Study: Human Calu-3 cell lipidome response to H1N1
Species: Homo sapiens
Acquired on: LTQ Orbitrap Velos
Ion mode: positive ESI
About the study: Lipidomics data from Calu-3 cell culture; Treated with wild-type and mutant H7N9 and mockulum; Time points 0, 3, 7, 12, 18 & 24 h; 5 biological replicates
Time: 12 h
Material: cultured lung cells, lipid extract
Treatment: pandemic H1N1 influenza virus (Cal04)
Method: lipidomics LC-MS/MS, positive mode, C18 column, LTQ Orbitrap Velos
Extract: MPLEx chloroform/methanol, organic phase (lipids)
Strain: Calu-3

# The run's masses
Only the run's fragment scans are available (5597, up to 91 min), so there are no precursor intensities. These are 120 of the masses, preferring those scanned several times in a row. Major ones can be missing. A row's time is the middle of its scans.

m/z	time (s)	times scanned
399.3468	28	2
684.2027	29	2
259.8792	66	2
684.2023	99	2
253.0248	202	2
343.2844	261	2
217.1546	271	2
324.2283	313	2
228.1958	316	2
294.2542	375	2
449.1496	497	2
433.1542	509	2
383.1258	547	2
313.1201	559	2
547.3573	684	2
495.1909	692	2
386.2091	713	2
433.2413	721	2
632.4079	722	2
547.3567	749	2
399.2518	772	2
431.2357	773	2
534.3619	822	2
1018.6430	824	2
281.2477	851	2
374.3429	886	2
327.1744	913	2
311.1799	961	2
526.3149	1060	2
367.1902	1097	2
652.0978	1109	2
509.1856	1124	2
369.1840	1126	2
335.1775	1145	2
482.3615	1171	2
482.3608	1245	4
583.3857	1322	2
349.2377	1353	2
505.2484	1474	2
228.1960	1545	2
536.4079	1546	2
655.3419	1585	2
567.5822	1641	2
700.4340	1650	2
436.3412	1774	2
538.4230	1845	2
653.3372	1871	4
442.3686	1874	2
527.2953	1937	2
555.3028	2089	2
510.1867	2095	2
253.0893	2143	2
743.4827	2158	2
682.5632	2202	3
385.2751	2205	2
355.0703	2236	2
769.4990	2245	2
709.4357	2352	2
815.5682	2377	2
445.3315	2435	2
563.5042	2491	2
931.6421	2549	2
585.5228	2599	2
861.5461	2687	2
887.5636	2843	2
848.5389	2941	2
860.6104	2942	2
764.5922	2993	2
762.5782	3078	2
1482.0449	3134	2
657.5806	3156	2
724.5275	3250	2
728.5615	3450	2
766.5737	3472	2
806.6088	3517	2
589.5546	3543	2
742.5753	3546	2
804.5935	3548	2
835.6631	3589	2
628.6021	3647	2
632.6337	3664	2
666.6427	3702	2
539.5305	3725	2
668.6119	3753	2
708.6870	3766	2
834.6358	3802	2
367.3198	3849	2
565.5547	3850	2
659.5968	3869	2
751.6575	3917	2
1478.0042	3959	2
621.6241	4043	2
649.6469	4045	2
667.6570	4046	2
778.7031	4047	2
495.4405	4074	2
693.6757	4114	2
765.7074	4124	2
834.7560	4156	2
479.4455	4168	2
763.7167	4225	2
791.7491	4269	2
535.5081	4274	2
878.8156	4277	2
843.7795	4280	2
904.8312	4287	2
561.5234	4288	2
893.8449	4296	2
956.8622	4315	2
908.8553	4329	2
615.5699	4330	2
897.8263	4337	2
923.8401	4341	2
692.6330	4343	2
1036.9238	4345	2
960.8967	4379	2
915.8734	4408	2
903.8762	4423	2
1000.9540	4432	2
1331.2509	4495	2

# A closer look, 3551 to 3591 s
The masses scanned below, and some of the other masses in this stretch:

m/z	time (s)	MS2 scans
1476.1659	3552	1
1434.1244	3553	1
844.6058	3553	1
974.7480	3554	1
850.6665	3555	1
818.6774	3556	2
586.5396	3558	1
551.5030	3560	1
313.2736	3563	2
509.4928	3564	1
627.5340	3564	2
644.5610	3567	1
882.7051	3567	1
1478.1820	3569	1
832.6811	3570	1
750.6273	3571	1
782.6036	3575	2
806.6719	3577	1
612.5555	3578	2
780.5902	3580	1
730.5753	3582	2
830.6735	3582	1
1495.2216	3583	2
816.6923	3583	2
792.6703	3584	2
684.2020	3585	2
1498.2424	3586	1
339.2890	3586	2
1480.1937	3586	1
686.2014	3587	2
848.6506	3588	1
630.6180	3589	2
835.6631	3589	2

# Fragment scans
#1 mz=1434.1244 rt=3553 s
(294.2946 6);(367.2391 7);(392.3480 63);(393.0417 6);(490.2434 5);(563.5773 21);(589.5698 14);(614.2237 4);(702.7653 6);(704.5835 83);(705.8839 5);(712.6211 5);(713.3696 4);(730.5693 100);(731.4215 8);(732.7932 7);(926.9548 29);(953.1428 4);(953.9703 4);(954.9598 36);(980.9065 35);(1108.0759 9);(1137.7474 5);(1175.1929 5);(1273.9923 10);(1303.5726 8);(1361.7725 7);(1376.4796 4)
Best ion formula, uncertain: C78H160N2NaO14P2+. Another ion of the same compound would help confirm this. Some main peaks are unassigned, so the spectrum may be mixed.

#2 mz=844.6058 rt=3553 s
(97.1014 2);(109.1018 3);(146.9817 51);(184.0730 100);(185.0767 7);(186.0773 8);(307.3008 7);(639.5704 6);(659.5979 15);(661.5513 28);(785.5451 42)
Best ion formula, uncertain: C46H87NO10P+. (p = 0.66).
Peak formulas, by exact mass: m/z 184.0730 C5H15NO4P+ | m/z 307.3008 C21H39O+ | m/z 639.5704 C43H75O3+ | m/z 659.5979 C43H79O4+ | m/z 661.5513 C38H78O6P+

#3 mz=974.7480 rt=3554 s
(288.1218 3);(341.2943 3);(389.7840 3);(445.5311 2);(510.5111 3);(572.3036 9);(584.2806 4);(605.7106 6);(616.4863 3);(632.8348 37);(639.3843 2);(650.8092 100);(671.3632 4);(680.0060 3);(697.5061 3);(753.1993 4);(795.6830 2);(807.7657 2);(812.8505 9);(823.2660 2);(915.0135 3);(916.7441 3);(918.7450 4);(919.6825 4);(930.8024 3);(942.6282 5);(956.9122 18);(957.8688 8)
Composition C54H104NO13+; not identified further. This scan alone may not settle the call. Some main peaks are unassigned, so the spectrum may be mixed.

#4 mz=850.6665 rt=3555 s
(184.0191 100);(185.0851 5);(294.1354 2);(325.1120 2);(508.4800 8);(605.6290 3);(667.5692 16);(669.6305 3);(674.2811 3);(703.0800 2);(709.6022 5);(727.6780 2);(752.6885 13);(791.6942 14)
Best ion formula, uncertain: C50H93NO7P+. This scan alone may not settle the call.

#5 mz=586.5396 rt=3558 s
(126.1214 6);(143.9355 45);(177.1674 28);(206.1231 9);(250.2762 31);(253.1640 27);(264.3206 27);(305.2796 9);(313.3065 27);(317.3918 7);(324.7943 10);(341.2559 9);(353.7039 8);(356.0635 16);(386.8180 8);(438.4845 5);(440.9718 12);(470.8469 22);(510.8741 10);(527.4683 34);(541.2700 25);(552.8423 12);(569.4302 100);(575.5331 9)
Best ion formula, uncertain: C35H72NO5+. This scan alone may not settle the call.

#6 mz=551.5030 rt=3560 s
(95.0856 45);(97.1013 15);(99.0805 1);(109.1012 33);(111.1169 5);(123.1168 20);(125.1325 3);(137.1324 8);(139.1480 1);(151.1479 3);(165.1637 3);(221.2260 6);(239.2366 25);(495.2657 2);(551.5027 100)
Composition C35H67O4+; not identified further. (p = 1.00). Class: Glycerolipids.
Peak formulas, by exact mass: m/z 95.0856 C7H11+ | m/z 97.1013 C7H13+ | m/z 109.1012 C8H13+ | m/z 111.1169 C8H15+ | m/z 123.1168 C9H15+ | m/z 125.1325 C9H17+ | m/z 137.1324 C10H17+ | m/z 151.1479 C11H19+ | m/z 165.1637 C12H21+ | m/z 221.2260 C16H29+ | m/z 239.2366 C16H31O+ | m/z 551.5027 C35H67O4+ (precursor)

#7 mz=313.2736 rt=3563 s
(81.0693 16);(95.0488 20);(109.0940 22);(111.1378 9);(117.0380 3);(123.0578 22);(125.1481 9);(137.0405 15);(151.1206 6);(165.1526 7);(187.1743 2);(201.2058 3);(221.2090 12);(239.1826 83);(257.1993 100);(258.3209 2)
Composition C19H37O3+; not identified further. This scan alone may not settle the call. Some main peaks are unassigned, so the spectrum may be mixed.

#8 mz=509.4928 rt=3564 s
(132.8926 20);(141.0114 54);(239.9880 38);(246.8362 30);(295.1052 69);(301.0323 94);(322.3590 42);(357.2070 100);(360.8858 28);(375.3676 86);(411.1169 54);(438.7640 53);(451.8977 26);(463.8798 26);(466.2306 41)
Best ion formula, uncertain: C33H65O3+. This scan alone may not settle the call.

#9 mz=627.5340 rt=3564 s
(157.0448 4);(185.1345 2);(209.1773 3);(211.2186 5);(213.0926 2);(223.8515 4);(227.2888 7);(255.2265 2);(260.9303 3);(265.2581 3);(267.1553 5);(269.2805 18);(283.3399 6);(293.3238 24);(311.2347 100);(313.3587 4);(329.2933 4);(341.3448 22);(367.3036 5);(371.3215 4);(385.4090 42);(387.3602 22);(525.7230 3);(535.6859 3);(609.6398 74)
Composition C41H71O4+; not identified further. This scan alone may not settle the call.

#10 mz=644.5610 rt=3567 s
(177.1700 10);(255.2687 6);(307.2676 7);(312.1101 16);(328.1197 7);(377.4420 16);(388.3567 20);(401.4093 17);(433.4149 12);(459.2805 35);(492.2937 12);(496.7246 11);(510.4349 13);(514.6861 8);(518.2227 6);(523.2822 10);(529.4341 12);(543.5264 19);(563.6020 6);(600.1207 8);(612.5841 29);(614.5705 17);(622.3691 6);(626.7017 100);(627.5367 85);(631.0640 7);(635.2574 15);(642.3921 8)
Best ion formula, uncertain: C41H74NO4+. Some main peaks are unassigned, so the spectrum may be mixed.

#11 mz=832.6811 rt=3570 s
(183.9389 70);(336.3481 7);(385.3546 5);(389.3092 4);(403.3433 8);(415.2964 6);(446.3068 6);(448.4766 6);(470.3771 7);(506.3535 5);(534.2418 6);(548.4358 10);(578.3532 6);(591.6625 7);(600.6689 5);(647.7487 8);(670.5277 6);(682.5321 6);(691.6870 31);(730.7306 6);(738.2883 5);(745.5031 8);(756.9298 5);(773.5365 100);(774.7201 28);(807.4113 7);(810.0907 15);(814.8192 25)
Composition C47H95NO8P+; not identified further. This scan alone may not settle the call.

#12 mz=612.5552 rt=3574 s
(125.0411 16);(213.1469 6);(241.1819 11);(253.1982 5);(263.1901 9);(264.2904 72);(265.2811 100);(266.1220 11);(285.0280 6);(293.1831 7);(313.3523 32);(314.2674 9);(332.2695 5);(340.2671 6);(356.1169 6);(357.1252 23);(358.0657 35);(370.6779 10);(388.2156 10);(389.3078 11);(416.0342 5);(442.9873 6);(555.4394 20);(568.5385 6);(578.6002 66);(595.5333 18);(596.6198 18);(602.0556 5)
Best ion formula, uncertain: C37H74NO5+. Some main peaks are unassigned, so the spectrum may be mixed.

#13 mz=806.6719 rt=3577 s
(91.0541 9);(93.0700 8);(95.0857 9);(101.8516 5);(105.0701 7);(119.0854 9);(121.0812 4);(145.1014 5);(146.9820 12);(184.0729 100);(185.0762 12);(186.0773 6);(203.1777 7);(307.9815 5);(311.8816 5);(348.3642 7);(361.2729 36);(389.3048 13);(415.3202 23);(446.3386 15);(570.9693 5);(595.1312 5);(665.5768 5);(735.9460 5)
By mass alone: 145.1014 C11H13+, 119.0854 C9H11+, 105.0701 C8H9+, 95.0857 C7H11+, 93.0700 C7H9+, 91.0541 C7H7+. Formula: undetermined. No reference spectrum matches.

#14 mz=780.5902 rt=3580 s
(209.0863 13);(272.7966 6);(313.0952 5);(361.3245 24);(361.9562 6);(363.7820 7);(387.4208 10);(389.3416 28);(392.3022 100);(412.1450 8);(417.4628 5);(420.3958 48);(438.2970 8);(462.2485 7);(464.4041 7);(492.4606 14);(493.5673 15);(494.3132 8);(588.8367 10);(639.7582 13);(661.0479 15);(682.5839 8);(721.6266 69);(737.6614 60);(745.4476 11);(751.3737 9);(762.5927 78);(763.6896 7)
Best ion formula, uncertain: C45H83NO7P+. This scan alone may not settle the call.

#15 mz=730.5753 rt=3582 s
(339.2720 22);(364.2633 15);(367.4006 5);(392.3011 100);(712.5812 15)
Best ion formula, uncertain: C41H81NO7P+.

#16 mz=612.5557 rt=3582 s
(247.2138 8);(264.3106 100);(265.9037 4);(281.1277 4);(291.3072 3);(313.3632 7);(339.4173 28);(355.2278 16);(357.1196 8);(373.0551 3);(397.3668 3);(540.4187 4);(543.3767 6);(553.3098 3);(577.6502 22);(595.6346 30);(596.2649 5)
Best ion formula, uncertain: C37H74NO5+. This scan alone may not settle the call. Some main peaks are unassigned, so the spectrum may be mixed.

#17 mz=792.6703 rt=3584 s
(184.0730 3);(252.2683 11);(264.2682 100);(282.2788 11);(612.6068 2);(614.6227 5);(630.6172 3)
Likely the lipid HexCer 42:2;O2 (C48H91NO8, [M+H-H2O]+). (p = 0.82).
Peak formulas, by exact mass: m/z 252.2683 C17H34N+ | m/z 264.2682 C18H34N+ | m/z 282.2788 C18H36NO+ | m/z 614.6227 C42H80NO+

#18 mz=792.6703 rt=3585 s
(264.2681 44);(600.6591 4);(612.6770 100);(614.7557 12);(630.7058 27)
Best ion formula, uncertain: C48H90NO7+.

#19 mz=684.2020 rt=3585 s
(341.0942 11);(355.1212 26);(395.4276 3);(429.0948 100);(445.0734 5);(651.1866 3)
Likely siloxane background ion. This scan alone may not settle the call. (p = 0.93)

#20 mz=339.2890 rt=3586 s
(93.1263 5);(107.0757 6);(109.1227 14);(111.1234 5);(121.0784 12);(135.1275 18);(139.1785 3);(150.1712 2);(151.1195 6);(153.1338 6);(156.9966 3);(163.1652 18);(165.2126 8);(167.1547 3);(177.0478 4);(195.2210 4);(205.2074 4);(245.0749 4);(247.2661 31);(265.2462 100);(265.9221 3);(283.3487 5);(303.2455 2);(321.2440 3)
Best ion formula, uncertain: C21H39O3+. This scan alone may not settle the call. Some main peaks are unassigned, so the spectrum may be mixed.

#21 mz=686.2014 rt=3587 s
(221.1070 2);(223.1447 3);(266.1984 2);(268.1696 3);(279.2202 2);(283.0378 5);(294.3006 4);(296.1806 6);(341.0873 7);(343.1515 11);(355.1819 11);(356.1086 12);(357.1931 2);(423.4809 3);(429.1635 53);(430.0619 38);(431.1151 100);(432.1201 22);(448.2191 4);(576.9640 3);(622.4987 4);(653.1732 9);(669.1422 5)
Likely siloxane background ion. This scan alone may not settle the call. (p = 0.93)

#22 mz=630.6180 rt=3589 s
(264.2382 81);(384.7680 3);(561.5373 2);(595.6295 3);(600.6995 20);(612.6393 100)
Composition C42H80NO2+; not identified further. This scan alone may not settle the call. Some main peaks are unassigned, so the spectrum may be mixed.

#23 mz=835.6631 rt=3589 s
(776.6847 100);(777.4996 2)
Composition C47H93N2NaO6P+; not identified further. This scan alone may not settle the call.

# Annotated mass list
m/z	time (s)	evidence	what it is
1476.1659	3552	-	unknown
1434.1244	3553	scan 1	tentatively C78H160N2NaO14P2+ (the spectrum may be mixed)
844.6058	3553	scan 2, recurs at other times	tentatively C46H87NO10P+ (perhaps background, or a peak's tail)
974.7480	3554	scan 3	probably C54H104NO13+ (the spectrum may be mixed)
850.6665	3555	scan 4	tentatively C50H93NO7P+
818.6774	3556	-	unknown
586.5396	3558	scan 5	tentatively C35H72NO5+
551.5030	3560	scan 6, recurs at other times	C35H67O4+ (perhaps background, or a peak's tail)
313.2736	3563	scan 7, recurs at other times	probably C19H37O3+ (the spectrum may be mixed) (perhaps background, or a peak's tail)
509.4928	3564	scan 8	tentatively C33H65O3+
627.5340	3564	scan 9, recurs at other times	probably C41H71O4+ (perhaps background, or a peak's tail)
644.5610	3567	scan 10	tentatively C41H74NO4+ (the spectrum may be mixed)
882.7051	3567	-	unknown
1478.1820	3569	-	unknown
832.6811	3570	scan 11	probably C47H95NO8P+
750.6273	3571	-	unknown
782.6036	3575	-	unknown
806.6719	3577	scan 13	unknown
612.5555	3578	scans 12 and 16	tentatively C37H74NO5+ (the spectrum may be mixed)
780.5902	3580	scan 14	tentatively C45H83NO7P+
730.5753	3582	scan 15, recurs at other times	tentatively C41H81NO7P+ (perhaps background, or a peak's tail)
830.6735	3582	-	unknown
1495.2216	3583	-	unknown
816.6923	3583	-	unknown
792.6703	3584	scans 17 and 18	likely HexCer 42:2;O2, C48H91NO8 [M+H-H2O]+
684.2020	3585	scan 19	probably a siloxane background ion
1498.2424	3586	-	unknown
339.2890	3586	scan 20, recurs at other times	tentatively C21H39O3+ (the spectrum may be mixed) (perhaps background, or a peak's tail)
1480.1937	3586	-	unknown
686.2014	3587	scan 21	probably a siloxane background ion
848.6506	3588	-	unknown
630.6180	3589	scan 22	probably C42H80NO2+ (the spectrum may be mixed)
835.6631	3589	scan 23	probably C47H93N2NaO6P+